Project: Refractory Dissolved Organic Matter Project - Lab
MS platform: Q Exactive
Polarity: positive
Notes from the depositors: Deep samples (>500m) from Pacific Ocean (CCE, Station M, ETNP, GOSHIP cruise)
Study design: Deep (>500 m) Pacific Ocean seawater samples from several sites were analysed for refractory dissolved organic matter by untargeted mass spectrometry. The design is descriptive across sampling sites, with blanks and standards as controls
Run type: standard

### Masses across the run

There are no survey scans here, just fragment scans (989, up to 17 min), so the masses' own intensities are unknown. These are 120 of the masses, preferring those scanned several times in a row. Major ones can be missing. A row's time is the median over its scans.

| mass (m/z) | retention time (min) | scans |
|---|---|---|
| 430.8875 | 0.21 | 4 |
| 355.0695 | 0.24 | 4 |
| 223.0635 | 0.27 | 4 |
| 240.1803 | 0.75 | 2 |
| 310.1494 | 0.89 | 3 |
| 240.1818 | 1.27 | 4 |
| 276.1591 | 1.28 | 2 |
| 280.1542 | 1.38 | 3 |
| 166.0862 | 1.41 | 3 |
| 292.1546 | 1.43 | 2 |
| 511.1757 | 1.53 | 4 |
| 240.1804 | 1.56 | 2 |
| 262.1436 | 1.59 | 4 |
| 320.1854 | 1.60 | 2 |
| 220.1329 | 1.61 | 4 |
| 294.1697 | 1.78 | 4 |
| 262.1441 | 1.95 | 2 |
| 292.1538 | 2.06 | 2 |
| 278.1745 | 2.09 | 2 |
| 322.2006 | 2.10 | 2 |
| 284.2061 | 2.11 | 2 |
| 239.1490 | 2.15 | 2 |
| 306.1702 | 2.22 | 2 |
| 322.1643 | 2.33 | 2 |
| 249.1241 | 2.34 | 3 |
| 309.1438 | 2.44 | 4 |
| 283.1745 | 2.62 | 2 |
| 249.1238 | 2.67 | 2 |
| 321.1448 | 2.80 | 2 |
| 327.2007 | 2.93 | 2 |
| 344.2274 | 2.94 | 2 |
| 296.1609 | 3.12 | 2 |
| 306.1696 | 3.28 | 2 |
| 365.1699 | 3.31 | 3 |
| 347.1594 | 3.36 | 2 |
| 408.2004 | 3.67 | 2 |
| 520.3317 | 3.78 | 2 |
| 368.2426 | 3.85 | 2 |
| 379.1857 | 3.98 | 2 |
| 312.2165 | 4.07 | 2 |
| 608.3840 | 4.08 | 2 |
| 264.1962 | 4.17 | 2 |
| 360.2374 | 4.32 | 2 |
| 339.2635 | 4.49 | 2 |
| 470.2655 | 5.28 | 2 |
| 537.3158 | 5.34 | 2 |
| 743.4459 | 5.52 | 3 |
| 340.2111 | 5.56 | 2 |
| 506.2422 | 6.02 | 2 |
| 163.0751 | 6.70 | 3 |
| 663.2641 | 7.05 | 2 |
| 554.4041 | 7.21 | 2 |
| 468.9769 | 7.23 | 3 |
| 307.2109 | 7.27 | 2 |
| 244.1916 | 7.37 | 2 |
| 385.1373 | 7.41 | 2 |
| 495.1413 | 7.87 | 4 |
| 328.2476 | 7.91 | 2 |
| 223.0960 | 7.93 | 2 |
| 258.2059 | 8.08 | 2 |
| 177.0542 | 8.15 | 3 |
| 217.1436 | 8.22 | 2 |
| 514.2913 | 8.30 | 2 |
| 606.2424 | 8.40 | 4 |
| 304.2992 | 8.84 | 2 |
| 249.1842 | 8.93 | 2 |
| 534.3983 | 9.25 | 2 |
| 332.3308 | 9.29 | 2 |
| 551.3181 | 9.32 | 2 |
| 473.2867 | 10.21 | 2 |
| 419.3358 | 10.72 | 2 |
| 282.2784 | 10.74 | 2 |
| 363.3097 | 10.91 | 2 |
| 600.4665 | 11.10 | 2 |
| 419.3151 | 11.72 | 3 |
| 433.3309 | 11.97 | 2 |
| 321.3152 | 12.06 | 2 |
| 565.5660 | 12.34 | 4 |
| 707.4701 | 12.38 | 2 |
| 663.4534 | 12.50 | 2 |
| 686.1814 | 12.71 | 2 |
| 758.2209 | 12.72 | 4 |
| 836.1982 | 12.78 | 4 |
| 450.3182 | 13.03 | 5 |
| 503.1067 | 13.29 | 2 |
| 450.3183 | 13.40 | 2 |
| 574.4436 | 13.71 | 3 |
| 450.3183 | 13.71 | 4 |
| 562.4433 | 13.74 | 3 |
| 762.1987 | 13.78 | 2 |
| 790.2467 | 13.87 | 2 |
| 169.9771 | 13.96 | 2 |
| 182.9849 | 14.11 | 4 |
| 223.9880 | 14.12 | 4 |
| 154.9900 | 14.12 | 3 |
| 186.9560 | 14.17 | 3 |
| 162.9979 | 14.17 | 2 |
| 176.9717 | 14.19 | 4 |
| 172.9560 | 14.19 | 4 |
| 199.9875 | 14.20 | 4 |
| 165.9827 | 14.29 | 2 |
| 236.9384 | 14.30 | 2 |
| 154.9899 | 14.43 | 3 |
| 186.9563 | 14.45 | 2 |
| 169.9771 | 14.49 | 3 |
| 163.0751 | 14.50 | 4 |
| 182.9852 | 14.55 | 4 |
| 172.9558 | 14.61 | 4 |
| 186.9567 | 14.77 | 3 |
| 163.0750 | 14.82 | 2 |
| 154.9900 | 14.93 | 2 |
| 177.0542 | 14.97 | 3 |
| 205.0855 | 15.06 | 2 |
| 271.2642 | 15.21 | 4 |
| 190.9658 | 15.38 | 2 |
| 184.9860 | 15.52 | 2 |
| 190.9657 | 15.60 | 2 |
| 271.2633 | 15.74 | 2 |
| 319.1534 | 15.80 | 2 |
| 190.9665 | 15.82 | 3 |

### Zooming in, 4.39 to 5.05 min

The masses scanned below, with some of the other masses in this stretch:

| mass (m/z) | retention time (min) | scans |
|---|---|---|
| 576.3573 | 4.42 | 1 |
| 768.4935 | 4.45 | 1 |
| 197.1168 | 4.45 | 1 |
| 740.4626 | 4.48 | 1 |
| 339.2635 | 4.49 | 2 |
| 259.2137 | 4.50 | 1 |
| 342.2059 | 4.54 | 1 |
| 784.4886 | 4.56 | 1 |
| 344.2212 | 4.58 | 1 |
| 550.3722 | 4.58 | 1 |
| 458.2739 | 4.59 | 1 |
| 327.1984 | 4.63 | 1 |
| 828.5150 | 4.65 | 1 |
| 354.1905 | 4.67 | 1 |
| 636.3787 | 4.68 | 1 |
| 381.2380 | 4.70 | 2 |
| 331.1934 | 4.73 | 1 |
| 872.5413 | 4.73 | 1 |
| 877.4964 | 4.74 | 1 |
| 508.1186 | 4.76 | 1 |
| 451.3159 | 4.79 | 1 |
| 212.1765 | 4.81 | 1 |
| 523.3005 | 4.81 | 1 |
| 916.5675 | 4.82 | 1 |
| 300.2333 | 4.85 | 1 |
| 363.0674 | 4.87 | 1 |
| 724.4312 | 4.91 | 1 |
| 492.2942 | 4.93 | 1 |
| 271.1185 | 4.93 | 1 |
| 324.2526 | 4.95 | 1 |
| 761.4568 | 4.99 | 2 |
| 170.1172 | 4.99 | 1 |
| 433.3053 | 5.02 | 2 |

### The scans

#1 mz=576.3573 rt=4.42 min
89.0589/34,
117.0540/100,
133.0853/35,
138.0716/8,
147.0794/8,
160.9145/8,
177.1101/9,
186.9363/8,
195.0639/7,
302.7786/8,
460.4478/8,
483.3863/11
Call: C25H54NO13+; most likely C25H50O13 as [M+NH4]+. No structure assigned. Class: Carboxylic acids and derivatives.
Possible structures for C25H50O13 [M+NH4]+ (probability):
- CCOCCOCCOCCOCCOCCOCCOCCOCCOCCOCCOCC(=O)OC, p=0.29
- CCOC(=O)CCOCCOCCOCCOCCOCCOCCOCCOCCOCCOCCO, p=0.06
- something else, p=0.65

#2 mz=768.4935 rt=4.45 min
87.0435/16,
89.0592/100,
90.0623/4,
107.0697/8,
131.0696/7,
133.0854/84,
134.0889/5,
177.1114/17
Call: Peaks explained: 177.1114 C8H17O4+, 133.0854 C6H13O3+, 89.0592 C4H9O2+, 87.0435 C4H7O2+. C34H74NO17+; most likely C34H70O17 as [M+NH4]+. No structure assigned. Class: Organooxygen compounds.
Possible structures for C34H70O17 [M+NH4]+ (probability):
- CCC(CO)(COCCOCCOCCOCCOCCOCCOCCO)COCCOCCOCCOCCOCCOCCOCCO (in silico), p=0.07
- CCC(COCCOCCOCCOCCO)(COCCOCCOCCOCCOCCO)COCCOCCOCCOCCOCCO (in silico), p=0.04
- something else, p=0.89

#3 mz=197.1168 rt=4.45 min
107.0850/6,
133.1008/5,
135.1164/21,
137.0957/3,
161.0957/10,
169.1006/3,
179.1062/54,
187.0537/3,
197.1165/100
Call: The precursor loses H2O (water) to 179.1062. [M+H]+, C11H16O3, CC1(C)CC(O)CC2(C)OC(=O)C=C12, Loliolide [level 2]. Belongs to Organoheterocyclic compounds / Benzofurans.

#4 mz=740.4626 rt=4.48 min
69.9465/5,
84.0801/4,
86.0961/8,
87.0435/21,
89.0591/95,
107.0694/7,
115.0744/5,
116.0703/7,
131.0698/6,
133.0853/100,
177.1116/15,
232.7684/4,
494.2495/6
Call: Assigned product ions: 177.1116 C8H17O4+, 133.0853 C6H13O3+, 131.0698 C6H11O3+, 107.0694 C4H11O3+, 89.0591 C4H9O2+, 87.0435 C4H7O2+. [M+NH4]+ of C32H66O17, probably HO-PEG16-OH, OCCOCCOCCOCCOCCOCCOCCOCCOCCOCCOCCOCCOCCOCCOCCOCCO. Class: Organooxygen compounds.
Possible structures for C32H66O17 [M+NH4]+ (probability):
- HO-PEG16-OH, OCCOCCOCCOCCOCCOCCOCCOCCOCCOCCOCCOCCOCCOCCOCCOCCO, p=0.82
- something else, p=0.18

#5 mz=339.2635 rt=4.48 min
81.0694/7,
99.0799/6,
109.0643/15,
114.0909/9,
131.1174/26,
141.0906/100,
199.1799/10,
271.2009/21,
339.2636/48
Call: C19H35N2O3+; most likely C19H34N2O3 as [M+H]+. No structure assigned.

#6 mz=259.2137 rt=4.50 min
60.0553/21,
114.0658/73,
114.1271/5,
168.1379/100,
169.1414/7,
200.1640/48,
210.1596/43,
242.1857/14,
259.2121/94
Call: Losses from the precursor: NH3 to 242.1857. C12H27N4O2+; most likely C12H26N4O2 as [M+H]+. No structure assigned. Class: Carboxylic acids and derivatives.

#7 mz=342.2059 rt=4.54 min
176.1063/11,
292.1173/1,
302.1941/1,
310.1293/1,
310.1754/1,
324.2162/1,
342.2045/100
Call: Tentative composition C21H28NO3+. Class: Benzene and substituted derivatives.

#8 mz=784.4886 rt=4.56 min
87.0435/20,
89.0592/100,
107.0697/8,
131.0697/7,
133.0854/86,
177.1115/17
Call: Fragment formulas: 133.0854 C6H13O3+, 89.0592 C4H9O2+, 87.0435 C4H7O2+. [M+NH4]+ of C34H70O18, probably HO-PEG17-OH, OCCOCCOCCOCCOCCOCCOCCOCCOCCOCCOCCOCCOCCOCCOCCOCCOCCO. Class: Organooxygen compounds.
Possible structures for C34H70O18 [M+NH4]+ (probability):
- HO-PEG17-OH, OCCOCCOCCOCCOCCOCCOCCOCCOCCOCCOCCOCCOCCOCCOCCOCCOCCO, p=0.87
- something else, p=0.13

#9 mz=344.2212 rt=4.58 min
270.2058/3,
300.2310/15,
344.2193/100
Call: The ion is C21H30NO3+.

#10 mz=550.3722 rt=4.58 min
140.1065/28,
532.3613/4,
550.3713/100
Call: Losses from the precursor: H2O to 532.3613. C31H52NO7+; most likely C31H51NO7 as [M+H]+. No structure assigned.

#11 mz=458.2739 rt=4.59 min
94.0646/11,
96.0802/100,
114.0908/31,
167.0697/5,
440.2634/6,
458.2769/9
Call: Precursor ion composition C23H40NO8+; no structure assigned.

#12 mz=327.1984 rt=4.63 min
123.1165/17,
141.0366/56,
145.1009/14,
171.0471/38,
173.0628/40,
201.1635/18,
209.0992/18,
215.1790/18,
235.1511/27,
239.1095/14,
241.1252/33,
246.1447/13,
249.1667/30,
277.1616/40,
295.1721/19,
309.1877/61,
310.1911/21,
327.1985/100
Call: Assigned ions: 309.1877 C18H29O2S+, 277.1616 C17H25OS+, 241.1252 C13H21O2S+, 173.0628 C8H13O2S+, 171.0471 C8H11O2S+, 141.0366 C7H9OS+. The ion is C18H31O3S+.

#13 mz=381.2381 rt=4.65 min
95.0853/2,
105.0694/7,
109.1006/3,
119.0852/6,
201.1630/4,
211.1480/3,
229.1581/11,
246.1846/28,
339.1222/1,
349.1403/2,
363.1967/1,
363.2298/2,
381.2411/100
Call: Small ions: 119.0852 C9H11+, 109.1006 C8H13+, 105.0694 C8H9+, 95.0853 C7H11+. Ranked ion formulas (unconfirmed): C20H33N2O5+, score 0.86. The first would be C20H32N2O5 as [M+H]+.

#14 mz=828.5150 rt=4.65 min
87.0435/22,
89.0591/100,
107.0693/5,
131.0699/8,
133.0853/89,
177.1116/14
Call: [M+NH4]+ of C36H74O19; best candidate, uncertain: OCCOCCOCCOCCOCCOCCOCCOCCOCCOCCOCCOCCOCCOCCOCCOCCOCCOCCO. Class: Organooxygen compounds.
Possible structures for C36H74O19 [M+NH4]+ (probability):
- OCCOCCOCCOCCOCCOCCOCCOCCOCCOCCOCCOCCOCCOCCOCCOCCOCCOCCO, p=0.68
- something else, p=0.32

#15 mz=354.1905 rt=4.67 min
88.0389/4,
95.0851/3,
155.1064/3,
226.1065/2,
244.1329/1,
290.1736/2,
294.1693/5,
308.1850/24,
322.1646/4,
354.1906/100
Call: C18H28NO6+; most likely C18H27NO6 as [M+H]+. No structure assigned. Class: Carboxylic acids and derivatives.

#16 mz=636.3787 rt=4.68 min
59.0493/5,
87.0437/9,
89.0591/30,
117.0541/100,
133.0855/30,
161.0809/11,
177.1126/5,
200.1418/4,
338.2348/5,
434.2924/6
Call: Fragments: 161.0809 C7H13O4+, 133.0855 C6H13O3+, 117.0541 C5H9O3+, 89.0591 C4H9O2+. [M+NH4]+ of C27H54O15, probably COC(=O)COCCOCCOCCOCCOCCOCCOCCOCCOCCOCCOCCOCCO. Class: Carboxylic acids and derivatives.
Possible structures for C27H54O15 [M+NH4]+ (probability):
- COC(=O)COCCOCCOCCOCCOCCOCCOCCOCCOCCOCCOCCOCCO, p=0.73
- O=C(O)CCOCCOCCOCCOCCOCCOCCOCCOCCOCCOCCOCCOCCO, p=0.06
- something else, p=0.21

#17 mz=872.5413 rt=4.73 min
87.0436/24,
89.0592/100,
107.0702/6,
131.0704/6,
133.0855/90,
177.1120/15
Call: Fragments: 133.0855 C6H13O3+, 89.0592 C4H9O2+, 87.0436 C4H7O2+. [M+NH4]+ of C38H78O20, probably OCCOCCOCCOCCOCCOCCOCCOCCOCCOCCOCCOCCOCCOCCOCCOCCOCCOCCOCCO. Class: Organooxygen compounds.
Possible structures for C38H78O20 [M+NH4]+ (probability):
- OCCOCCOCCOCCOCCOCCOCCOCCOCCOCCOCCOCCOCCOCCOCCOCCOCCOCCOCCO, p=0.73
- something else, p=0.27

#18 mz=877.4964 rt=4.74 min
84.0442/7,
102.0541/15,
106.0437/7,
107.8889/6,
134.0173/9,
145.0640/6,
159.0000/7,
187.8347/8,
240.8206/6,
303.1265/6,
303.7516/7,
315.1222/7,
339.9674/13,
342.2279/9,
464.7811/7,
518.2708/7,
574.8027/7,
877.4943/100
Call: Appears at about the same time as scan 17, and the two masses fit one molecule, C38H78O20, as [M+NH4]+ there and [M+Na]+ here. So this ion is probably C38H78NaO20+.

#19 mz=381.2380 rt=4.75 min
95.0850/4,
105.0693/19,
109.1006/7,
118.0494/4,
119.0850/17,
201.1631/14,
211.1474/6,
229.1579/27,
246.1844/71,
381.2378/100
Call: Ranked ion formulas (unconfirmed): C20H33N2O5+, score 0.86. The first would be C20H32N2O5 as [M+H]+. Assuming C20H33N2O5+: assigned product ions: 246.1844 C16H24NO+, 229.1579 C16H21O+, 201.1631 C15H21+, 119.0850 C9H11+, 109.1006 C8H13+, 105.0693 C8H9+.

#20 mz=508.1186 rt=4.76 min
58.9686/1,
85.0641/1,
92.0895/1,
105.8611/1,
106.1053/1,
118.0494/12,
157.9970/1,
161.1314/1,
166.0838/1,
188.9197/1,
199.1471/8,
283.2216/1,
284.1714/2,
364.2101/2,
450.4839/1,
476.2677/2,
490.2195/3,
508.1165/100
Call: Small ions: 161.1314 C12H17+, 118.0494 C4H8NO3+, 85.0641 C5H9O+.

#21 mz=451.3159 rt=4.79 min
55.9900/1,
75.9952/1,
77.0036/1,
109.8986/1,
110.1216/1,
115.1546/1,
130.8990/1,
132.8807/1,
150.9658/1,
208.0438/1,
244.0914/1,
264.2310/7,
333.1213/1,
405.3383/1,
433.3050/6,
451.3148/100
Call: Losses from the precursor: H2O to 433.3050. Tentative composition C25H43N2O5+.

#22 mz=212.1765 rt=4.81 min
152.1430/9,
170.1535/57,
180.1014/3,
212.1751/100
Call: Small ions: 170.1535 C10H20NO+, 152.1430 C10H18N+.

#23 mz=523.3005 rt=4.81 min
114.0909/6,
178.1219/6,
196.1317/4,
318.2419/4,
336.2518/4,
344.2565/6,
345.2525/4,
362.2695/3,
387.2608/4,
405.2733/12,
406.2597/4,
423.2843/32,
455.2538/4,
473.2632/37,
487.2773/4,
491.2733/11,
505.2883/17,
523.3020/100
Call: Tentative composition C27H43N2O8+.

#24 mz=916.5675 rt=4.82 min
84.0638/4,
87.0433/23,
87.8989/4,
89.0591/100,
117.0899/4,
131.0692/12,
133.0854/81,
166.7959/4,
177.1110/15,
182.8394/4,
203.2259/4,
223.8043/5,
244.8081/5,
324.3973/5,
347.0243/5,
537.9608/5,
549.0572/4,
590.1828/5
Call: Assigned product ions: 177.1110 C8H17O4+, 133.0854 C6H13O3+, 89.0591 C4H9O2+, 87.0433 C4H7O2+. [M+NH4]+ of C40H82O21, probably OCCOCCOCCOCCOCCOCCOCCOCCOCCOCCOCCOCCOCCOCCOCCOCCOCCOCCOCCOCCO. Class: Organooxygen compounds.
Possible structures for C40H82O21 [M+NH4]+ (probability):
- OCCOCCOCCOCCOCCOCCOCCOCCOCCOCCOCCOCCOCCOCCOCCOCCOCCOCCOCCOCCO, p=0.75
- something else, p=0.25

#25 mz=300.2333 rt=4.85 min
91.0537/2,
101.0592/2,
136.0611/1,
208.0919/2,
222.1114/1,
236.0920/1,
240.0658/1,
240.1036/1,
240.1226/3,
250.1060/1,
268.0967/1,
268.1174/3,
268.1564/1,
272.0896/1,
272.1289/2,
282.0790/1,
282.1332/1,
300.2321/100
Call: Small ions: 91.0537 C7H7+. Possible markers: 91.0537 (benzyl or tropylium).

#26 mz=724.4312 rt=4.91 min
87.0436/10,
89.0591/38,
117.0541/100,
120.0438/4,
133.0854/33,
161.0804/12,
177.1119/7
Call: C31H66NO17+; most likely C31H62O17 as [M+NH4]+. No structure assigned. Class: Carboxylic acids and derivatives.
Possible structures for C31H62O17 [M+NH4]+ (probability):
- COC(=O)COCCOCCOCCOCCOCCOCCOCCOCCOCCOCCOCCOCCOCCOCCO, p=0.44
- O=C(O)CCOCCOCCOCCOCCOCCOCCOCCOCCOCCOCCOCCOCCOCCOCCO, p=0.09
- something else, p=0.47

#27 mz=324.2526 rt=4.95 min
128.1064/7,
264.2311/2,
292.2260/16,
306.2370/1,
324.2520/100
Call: The ion is C19H34NO3+.

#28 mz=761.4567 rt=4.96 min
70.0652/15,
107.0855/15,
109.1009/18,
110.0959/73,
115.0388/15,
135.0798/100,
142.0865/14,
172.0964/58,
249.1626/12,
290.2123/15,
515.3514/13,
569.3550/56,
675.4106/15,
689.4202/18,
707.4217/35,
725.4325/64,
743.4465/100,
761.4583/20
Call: Losses from the precursor: H2O to 743.4465, 2 H2O to 725.4325. Tentative composition C41H65N2O11+.

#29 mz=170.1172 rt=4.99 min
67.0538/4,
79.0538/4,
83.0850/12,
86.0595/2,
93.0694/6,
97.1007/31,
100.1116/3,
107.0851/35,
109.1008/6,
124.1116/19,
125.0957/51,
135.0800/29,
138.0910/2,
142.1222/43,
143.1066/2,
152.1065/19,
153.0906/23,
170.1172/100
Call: Assigned ions: 142.1222 C8H16NO+, 125.0957 C8H13O+. The ion is C9H16NO2+.

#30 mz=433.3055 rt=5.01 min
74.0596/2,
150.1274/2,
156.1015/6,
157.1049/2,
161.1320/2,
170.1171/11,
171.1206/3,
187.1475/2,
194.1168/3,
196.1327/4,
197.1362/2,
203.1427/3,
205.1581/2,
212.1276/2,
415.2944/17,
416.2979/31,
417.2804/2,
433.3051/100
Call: Losses from the precursor: H2O to 415.2944. The ion is C25H41N2O4+.

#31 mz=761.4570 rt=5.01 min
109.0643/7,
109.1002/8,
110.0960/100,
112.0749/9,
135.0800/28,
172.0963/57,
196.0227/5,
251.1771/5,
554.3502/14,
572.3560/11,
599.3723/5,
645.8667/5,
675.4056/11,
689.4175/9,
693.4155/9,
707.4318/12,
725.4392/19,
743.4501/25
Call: Small ions: 172.0963 C8H14NO3+, 135.0800 C9H11O+, 112.0749 C6H10NO+, 110.0960 C7H12N+, 109.0643 C7H9O+.

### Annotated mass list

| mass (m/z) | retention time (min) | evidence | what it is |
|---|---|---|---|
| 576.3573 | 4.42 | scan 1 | probably C25H50O13 [M+NH4]+ |
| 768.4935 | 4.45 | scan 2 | probably C34H70O17 [M+NH4]+ |
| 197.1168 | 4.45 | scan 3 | putatively Loliolide, C11H16O3 [M+H]+ |
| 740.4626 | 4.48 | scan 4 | likely HO-PEG16-OH, C32H66O17 [M+NH4]+, usually a lab contaminant |
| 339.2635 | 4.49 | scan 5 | probably C19H34N2O3 [M+H]+ |
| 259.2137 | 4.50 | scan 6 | probably C12H26N4O2 [M+H]+ |
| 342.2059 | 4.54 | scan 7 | tentatively C21H28NO3+ |
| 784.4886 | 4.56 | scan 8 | likely HO-PEG17-OH, C34H70O18 [M+NH4]+, usually a lab contaminant |
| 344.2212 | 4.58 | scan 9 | C21H30NO3+ |
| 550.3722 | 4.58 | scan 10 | probably C31H51NO7 [M+H]+ |
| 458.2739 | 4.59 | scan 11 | C23H40NO8+ |
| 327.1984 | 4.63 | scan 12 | C18H31O3S+ |
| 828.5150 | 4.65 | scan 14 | tentatively OCCOCCOCCOCCOCCOCCOCCOCCOCCOCCOCCOCCOCCOCCOCCOCCOCCOCCO, C36H74O19 [M+NH4]+, usually a lab contaminant |
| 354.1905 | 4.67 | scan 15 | probably C18H27NO6 [M+H]+ |
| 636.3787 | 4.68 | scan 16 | likely COC(=O)COCCOCCOCCOCCOCCOCCOCCOCCOCCOCCOCCOCCO, C27H54O15 [M+NH4]+, usually a lab contaminant |
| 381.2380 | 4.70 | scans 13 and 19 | unassigned |
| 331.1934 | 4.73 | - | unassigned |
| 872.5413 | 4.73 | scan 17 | likely OCCOCCOCCOCCOCCOCCOCCOCCOCCOCCOCCOCCOCCOCCOCCOCCOCCOCCOCCO, C38H78O20 [M+NH4]+, usually a lab contaminant |
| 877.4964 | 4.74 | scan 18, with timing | probably [M+Na]+ of the molecule that gives 872.5413 (C38H78O20), usually a lab contaminant |
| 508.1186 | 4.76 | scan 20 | unassigned |
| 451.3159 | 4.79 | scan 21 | tentatively C25H43N2O5+ |
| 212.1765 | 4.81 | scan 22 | unassigned |
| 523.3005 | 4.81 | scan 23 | tentatively C27H43N2O8+ |
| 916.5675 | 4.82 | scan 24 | likely OCCOCCOCCOCCOCCOCCOCCOCCOCCOCCOCCOCCOCCOCCOCCOCCOCCOCCOCCOCCO, C40H82O21 [M+NH4]+, usually a lab contaminant |
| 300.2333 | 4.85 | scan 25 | unassigned |
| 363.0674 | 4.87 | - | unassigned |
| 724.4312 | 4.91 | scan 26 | probably C31H62O17 [M+NH4]+ |
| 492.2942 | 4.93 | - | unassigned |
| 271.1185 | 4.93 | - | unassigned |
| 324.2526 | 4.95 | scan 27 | C19H34NO3+ |
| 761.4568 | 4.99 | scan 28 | tentatively C41H65N2O11+ |
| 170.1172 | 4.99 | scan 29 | C9H16NO2+ |
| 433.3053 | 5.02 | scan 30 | C25H41N2O4+ |

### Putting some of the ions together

- At 4.73 min, 2 masses probably come from one molecule, likely OCCOCCOCCOCCOCCOCCOCCOCCOCCOCCOCCOCCOCCOCCOCCOCCOCCOCCOCCO (C38H78O20), usually a lab contaminant: 872.5413 [M+NH4]+ and 877.4964 [M+Na]+.